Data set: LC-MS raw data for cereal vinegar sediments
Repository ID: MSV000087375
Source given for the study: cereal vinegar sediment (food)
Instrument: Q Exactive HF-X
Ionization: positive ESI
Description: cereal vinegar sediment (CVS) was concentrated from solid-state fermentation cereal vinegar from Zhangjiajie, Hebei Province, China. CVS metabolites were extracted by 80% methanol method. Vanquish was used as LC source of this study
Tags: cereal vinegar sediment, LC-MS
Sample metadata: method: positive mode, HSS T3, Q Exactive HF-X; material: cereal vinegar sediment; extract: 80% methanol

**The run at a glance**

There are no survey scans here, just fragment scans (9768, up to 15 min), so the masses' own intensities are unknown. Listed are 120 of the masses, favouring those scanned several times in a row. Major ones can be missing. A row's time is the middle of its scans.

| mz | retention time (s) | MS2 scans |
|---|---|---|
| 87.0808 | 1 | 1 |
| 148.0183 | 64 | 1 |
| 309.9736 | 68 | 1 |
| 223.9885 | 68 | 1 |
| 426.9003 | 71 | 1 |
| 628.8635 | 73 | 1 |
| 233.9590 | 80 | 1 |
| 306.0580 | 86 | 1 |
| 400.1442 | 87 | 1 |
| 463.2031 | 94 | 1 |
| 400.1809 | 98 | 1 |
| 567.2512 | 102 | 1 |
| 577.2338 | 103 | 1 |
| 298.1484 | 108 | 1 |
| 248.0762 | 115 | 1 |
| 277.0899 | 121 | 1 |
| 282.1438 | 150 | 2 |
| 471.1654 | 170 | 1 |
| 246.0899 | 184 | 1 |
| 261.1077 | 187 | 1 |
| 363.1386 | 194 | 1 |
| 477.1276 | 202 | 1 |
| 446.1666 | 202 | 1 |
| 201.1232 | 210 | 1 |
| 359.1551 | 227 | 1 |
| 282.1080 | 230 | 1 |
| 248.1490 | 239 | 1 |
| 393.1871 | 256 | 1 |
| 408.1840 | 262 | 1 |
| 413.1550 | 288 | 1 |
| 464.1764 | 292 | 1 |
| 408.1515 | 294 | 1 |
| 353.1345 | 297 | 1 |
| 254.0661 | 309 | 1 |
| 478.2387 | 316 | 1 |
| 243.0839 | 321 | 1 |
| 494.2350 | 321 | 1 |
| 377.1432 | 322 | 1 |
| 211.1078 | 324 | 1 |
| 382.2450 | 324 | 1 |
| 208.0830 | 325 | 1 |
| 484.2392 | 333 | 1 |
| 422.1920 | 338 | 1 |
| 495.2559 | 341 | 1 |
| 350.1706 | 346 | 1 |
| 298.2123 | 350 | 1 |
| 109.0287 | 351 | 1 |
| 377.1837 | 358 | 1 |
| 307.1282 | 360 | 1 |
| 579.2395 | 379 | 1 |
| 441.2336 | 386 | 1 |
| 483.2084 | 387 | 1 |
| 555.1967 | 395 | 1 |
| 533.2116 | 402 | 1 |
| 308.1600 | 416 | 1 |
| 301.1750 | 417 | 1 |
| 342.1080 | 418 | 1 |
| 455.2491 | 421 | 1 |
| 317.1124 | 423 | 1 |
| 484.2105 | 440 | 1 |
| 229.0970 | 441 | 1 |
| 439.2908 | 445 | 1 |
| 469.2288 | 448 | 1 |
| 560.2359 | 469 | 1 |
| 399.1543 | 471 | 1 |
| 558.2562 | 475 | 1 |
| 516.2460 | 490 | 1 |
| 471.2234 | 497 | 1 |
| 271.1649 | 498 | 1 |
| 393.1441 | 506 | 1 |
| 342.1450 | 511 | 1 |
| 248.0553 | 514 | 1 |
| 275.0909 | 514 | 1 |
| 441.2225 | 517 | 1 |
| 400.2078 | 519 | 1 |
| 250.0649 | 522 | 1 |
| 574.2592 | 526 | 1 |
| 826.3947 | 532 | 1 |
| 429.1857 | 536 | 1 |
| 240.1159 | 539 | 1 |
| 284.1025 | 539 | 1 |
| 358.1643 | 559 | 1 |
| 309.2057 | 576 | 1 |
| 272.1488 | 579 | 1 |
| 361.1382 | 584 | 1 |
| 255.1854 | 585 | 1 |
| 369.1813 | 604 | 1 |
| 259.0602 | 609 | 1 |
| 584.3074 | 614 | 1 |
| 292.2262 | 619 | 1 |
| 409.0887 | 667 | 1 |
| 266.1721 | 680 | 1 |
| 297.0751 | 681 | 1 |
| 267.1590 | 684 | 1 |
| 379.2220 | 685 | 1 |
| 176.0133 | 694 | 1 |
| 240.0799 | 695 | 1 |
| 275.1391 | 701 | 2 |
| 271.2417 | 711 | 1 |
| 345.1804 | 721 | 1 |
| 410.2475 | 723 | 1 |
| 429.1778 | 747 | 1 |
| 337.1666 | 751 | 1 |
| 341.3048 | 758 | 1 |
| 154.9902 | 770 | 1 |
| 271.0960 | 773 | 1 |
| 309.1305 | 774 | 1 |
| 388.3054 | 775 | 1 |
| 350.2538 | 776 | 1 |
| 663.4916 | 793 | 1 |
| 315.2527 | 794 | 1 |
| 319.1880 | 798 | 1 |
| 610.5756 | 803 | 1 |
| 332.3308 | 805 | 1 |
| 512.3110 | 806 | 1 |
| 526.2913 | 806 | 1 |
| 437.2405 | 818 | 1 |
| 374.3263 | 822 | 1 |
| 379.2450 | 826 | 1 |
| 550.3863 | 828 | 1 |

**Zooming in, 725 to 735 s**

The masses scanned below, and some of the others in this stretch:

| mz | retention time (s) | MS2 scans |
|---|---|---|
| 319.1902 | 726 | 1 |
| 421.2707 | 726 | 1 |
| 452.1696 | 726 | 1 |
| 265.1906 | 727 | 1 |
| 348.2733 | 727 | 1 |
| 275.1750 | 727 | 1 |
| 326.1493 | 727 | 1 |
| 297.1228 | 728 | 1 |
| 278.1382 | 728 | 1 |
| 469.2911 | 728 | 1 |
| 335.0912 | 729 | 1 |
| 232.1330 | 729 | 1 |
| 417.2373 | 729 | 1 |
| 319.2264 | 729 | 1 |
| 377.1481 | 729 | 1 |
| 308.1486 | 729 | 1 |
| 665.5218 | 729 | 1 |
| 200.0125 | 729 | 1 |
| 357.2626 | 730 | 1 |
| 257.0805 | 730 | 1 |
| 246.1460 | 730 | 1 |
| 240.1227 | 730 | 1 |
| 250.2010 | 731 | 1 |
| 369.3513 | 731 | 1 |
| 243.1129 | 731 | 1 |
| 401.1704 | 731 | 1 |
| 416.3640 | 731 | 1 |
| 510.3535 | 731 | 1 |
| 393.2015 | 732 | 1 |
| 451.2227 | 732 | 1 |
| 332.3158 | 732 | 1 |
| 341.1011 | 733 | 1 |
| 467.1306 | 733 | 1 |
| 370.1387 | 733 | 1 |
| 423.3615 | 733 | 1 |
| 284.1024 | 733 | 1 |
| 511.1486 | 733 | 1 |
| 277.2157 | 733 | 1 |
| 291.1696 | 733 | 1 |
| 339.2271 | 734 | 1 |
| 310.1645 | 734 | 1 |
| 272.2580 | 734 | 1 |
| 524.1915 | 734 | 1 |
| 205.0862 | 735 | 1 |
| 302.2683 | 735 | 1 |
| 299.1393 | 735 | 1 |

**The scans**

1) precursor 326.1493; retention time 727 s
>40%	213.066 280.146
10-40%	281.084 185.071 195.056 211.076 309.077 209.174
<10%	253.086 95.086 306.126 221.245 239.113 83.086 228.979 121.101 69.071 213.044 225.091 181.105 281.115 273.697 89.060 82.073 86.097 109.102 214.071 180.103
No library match. Candidate ion formulas, none certain: C18H20N3O3+ 0.96. The first would be C18H19N3O3 as [M+H]+. Precursor loses CH2O2 to 280.146. By mass alone: 95.086 C7H11+, 89.060 C4H9O2+, 86.097 C5H12N+, 83.086 C6H11+, 69.071 C5H9+.

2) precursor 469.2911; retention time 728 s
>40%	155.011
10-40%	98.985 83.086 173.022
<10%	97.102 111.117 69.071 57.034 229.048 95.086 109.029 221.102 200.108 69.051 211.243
Assigned product ions: 173.022 C3H10O6P+, 155.011 C3H8O5P+, 111.117 C8H15+, 98.985 H4O4P+, 97.102 C7H13+, 83.086 C6H11+. Lipid LPG O-16:1 (C22H45O8P, [M+H]+); chains and positions are not fixed. (p = 0.90)

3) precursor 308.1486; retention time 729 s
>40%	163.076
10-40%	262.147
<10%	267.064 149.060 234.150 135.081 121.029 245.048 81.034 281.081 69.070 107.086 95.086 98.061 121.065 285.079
Composition C16H22NO5+; not identified further. (p = 0.93)

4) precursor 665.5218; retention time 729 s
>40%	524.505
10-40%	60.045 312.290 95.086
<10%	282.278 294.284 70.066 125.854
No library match. Candidate ion formulas, none certain: C35H74N2O7P+ 0.29. Precursor loses C2H8NO4P to 524.505. By mass alone: 95.086 C7H11+, 60.045 C2H6NO+.

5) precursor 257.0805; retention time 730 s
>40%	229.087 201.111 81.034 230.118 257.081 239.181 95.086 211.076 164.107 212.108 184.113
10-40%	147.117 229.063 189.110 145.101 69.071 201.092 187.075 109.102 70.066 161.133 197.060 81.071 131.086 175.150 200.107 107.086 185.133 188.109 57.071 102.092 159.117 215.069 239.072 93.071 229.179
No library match. No confident formula. Precursor loses H2O to 239.072, CO to 229.087, CH2O2 to 211.076, C2H4O2 to 197.060. By mass alone: 95.086 C7H11+, 81.071 C6H9+, 81.034 C5H5O+, 70.066 C4H8N+, 69.071 C5H9+. Often a marker: 70.066 (proline immonium); isomers are possible.

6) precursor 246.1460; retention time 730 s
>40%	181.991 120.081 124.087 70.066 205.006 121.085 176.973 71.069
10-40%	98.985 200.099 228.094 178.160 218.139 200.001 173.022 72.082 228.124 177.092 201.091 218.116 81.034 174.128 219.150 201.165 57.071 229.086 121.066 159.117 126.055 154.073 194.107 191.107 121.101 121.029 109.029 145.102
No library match. No confident formula. Precursor loses C2H4 to 218.116. By mass alone: 124.087 C6H10N3+, 120.081 C8H10N+, 81.034 C5H5O+, 72.082 C4H10N+, 70.066 C4H8N+. Often a marker: 120.081 (phenylalanine immonium), 70.066 (proline immonium); isomers are possible.

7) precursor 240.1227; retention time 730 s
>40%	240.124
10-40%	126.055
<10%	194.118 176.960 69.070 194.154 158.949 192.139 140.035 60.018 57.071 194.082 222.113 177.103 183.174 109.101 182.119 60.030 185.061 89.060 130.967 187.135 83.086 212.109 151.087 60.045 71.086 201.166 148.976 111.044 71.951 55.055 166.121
Fragments: 194.118 C11H16NO2+, 140.035 C6H6NO3+, 126.055 C6H8NO2+, 69.070 C5H9+. Composition C12H18NO4+; not identified further. (p = 0.96)

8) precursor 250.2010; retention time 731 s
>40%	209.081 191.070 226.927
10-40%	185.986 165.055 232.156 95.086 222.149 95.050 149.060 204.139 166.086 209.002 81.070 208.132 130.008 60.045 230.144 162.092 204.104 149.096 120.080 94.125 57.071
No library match. No confident formula.

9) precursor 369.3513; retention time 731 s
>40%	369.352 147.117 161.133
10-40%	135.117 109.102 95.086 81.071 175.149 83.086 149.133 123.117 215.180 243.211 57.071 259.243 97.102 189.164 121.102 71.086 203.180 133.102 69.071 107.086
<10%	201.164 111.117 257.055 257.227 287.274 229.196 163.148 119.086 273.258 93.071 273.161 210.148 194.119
Composition C27H45+; not identified further. (p = 1.00) Likely class: Steroids and steroid derivatives.

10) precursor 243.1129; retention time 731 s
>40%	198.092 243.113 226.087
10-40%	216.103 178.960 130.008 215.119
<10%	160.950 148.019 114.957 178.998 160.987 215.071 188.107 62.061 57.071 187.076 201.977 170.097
Composition C14H15N2O2+; not identified further. (p = 0.99)

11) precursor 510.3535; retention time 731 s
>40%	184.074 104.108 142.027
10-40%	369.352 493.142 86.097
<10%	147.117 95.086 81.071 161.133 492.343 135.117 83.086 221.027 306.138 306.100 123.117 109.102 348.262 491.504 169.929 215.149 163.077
[M+H]+ of LPC 17:0, C25H52NO7P (rule-based lipid annotation). Branching and the place of the chain on the backbone are not determined.

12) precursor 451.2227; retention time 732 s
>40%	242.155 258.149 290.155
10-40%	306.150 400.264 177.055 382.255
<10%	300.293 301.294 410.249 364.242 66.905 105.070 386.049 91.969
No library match. Candidate ion formulas, none certain: C26H31N2O5+ 0.59. The first would be C26H30N2O5 as [M+H]+. By mass alone: 105.070 C8H9+.

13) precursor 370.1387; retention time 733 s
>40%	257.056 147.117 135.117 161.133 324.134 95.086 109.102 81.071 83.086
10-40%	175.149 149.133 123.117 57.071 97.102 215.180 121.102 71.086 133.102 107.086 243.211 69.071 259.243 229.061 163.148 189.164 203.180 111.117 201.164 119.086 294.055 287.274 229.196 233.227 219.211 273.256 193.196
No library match. No confident formula. Precursor loses CH2O2 to 324.134. By mass alone: 161.133 C12H17+, 147.117 C11H15+, 135.117 C10H15+, 109.102 C8H13+, 95.086 C7H11+.

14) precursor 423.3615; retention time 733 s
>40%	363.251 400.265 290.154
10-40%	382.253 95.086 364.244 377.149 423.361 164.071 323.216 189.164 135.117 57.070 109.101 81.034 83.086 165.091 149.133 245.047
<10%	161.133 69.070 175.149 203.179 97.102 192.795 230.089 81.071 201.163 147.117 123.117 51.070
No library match. No confident formula. By mass alone: 135.117 C10H15+, 109.101 C8H13+, 95.086 C7H11+, 81.034 C5H5O+, 57.070 C4H9+.

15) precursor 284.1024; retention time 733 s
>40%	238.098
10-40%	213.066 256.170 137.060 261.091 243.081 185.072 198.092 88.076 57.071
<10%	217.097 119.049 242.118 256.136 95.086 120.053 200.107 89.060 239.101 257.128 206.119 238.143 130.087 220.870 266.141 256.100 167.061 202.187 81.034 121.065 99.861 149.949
Tentatively 2-(9H-pyrido[3,4-b]indole-3-carbonylamino)propanoic acid, CC(NC(=O)c1cc2c(cn1)[nH]c1ccccc12)C(=O)O or a related isomer (C15H13N3O3, [M+H]+). (p = 0.51).
Ranked candidates for C15H13N3O3 [M+H]+:
  2-(9H-pyrido[3,4-b]indole-3-carbonylamino)propanoic acid, CC(NC(=O)c1cc2c(cn1)[nH]c1ccccc12)C(=O)O, p=0.29
  none of these, p=0.71

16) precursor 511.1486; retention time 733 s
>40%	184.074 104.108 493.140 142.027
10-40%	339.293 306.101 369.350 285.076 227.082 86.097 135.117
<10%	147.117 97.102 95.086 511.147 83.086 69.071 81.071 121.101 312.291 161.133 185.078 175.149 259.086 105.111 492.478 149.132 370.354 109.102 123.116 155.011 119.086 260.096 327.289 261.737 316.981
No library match. Candidate ion formulas, none certain: C21H27N4O9S+ 0.11. Precursor loses H2O to 493.140. By mass alone: 135.117 C10H15+, 104.108 C5H14NO+, 97.102 C7H13+, 95.086 C7H11+, 86.097 C5H12N+. Often a marker: 104.108 (choline); isomers are possible.

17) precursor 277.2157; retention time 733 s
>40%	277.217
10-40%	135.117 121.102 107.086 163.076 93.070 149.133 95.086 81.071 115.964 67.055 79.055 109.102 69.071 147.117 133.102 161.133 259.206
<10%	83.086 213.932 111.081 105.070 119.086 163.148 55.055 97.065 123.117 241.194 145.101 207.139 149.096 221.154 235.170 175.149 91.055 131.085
Assigned product ions: 135.117 C10H15+, 121.102 C9H13+. Composition C18H29O2+; not identified further. (p = 1.00) Likely class: Fatty Acyls.

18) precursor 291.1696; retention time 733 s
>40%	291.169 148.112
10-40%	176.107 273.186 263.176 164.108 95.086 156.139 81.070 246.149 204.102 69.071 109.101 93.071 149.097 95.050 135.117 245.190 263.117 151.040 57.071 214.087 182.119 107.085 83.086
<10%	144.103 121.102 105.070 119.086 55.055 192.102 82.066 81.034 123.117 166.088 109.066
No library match. No confident formula. Precursor loses CO to 263.176, CH3NO to 246.149. By mass alone: 164.108 C10H14NO+, 156.139 C9H18NO+, 148.112 C10H14N+, 95.086 C7H11+, 81.070 C6H9+.

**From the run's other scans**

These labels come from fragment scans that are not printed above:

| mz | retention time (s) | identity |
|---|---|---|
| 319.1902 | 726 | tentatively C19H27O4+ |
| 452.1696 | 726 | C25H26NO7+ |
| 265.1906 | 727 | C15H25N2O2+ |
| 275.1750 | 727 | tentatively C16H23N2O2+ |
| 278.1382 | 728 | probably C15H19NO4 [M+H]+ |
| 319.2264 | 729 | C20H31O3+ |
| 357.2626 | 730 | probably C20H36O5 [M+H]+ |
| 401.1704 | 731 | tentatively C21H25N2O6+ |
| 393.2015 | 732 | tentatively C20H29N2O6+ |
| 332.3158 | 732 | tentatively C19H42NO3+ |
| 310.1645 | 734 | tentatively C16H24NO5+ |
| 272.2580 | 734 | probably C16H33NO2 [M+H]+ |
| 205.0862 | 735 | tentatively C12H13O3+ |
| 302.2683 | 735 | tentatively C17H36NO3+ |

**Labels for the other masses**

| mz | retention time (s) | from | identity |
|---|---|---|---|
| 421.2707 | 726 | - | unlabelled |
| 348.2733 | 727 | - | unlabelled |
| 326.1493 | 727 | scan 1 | unlabelled |
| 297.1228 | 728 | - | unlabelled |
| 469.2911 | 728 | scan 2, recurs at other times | LPG O-16:1, C22H45O8P [M+H]+ (perhaps background, or a peak's tail) |
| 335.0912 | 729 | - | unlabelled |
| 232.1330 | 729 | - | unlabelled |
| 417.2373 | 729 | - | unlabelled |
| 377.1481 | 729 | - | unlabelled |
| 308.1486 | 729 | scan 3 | C16H22NO5+ |
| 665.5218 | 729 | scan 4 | unlabelled |
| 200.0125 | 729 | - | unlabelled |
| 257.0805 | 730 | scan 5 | unlabelled |
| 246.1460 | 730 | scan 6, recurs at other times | unlabelled (perhaps background, or a peak's tail) |
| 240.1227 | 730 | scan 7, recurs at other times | C12H18NO4+ (perhaps background, or a peak's tail) |
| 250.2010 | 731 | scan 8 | unlabelled |
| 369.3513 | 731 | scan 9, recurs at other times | C27H45+ (perhaps background, or a peak's tail) |
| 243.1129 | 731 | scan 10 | C14H15N2O2+ |
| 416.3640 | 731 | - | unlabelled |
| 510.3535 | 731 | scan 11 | LPC 17:0, C25H52NO7P [M+H]+ |
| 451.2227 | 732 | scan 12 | unlabelled |
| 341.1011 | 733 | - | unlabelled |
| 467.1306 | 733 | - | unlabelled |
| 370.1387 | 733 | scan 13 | unlabelled |
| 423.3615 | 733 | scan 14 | unlabelled |
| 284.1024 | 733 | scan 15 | tentatively 2-(9H-pyrido[3,4-b]indole-3-carbonylamino)propanoic acid or an isomer, C15H13N3O3 [M+H]+ |
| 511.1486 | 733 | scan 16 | unlabelled |
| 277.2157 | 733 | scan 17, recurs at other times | C18H29O2+ (perhaps background, or a peak's tail) |
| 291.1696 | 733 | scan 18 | unlabelled |
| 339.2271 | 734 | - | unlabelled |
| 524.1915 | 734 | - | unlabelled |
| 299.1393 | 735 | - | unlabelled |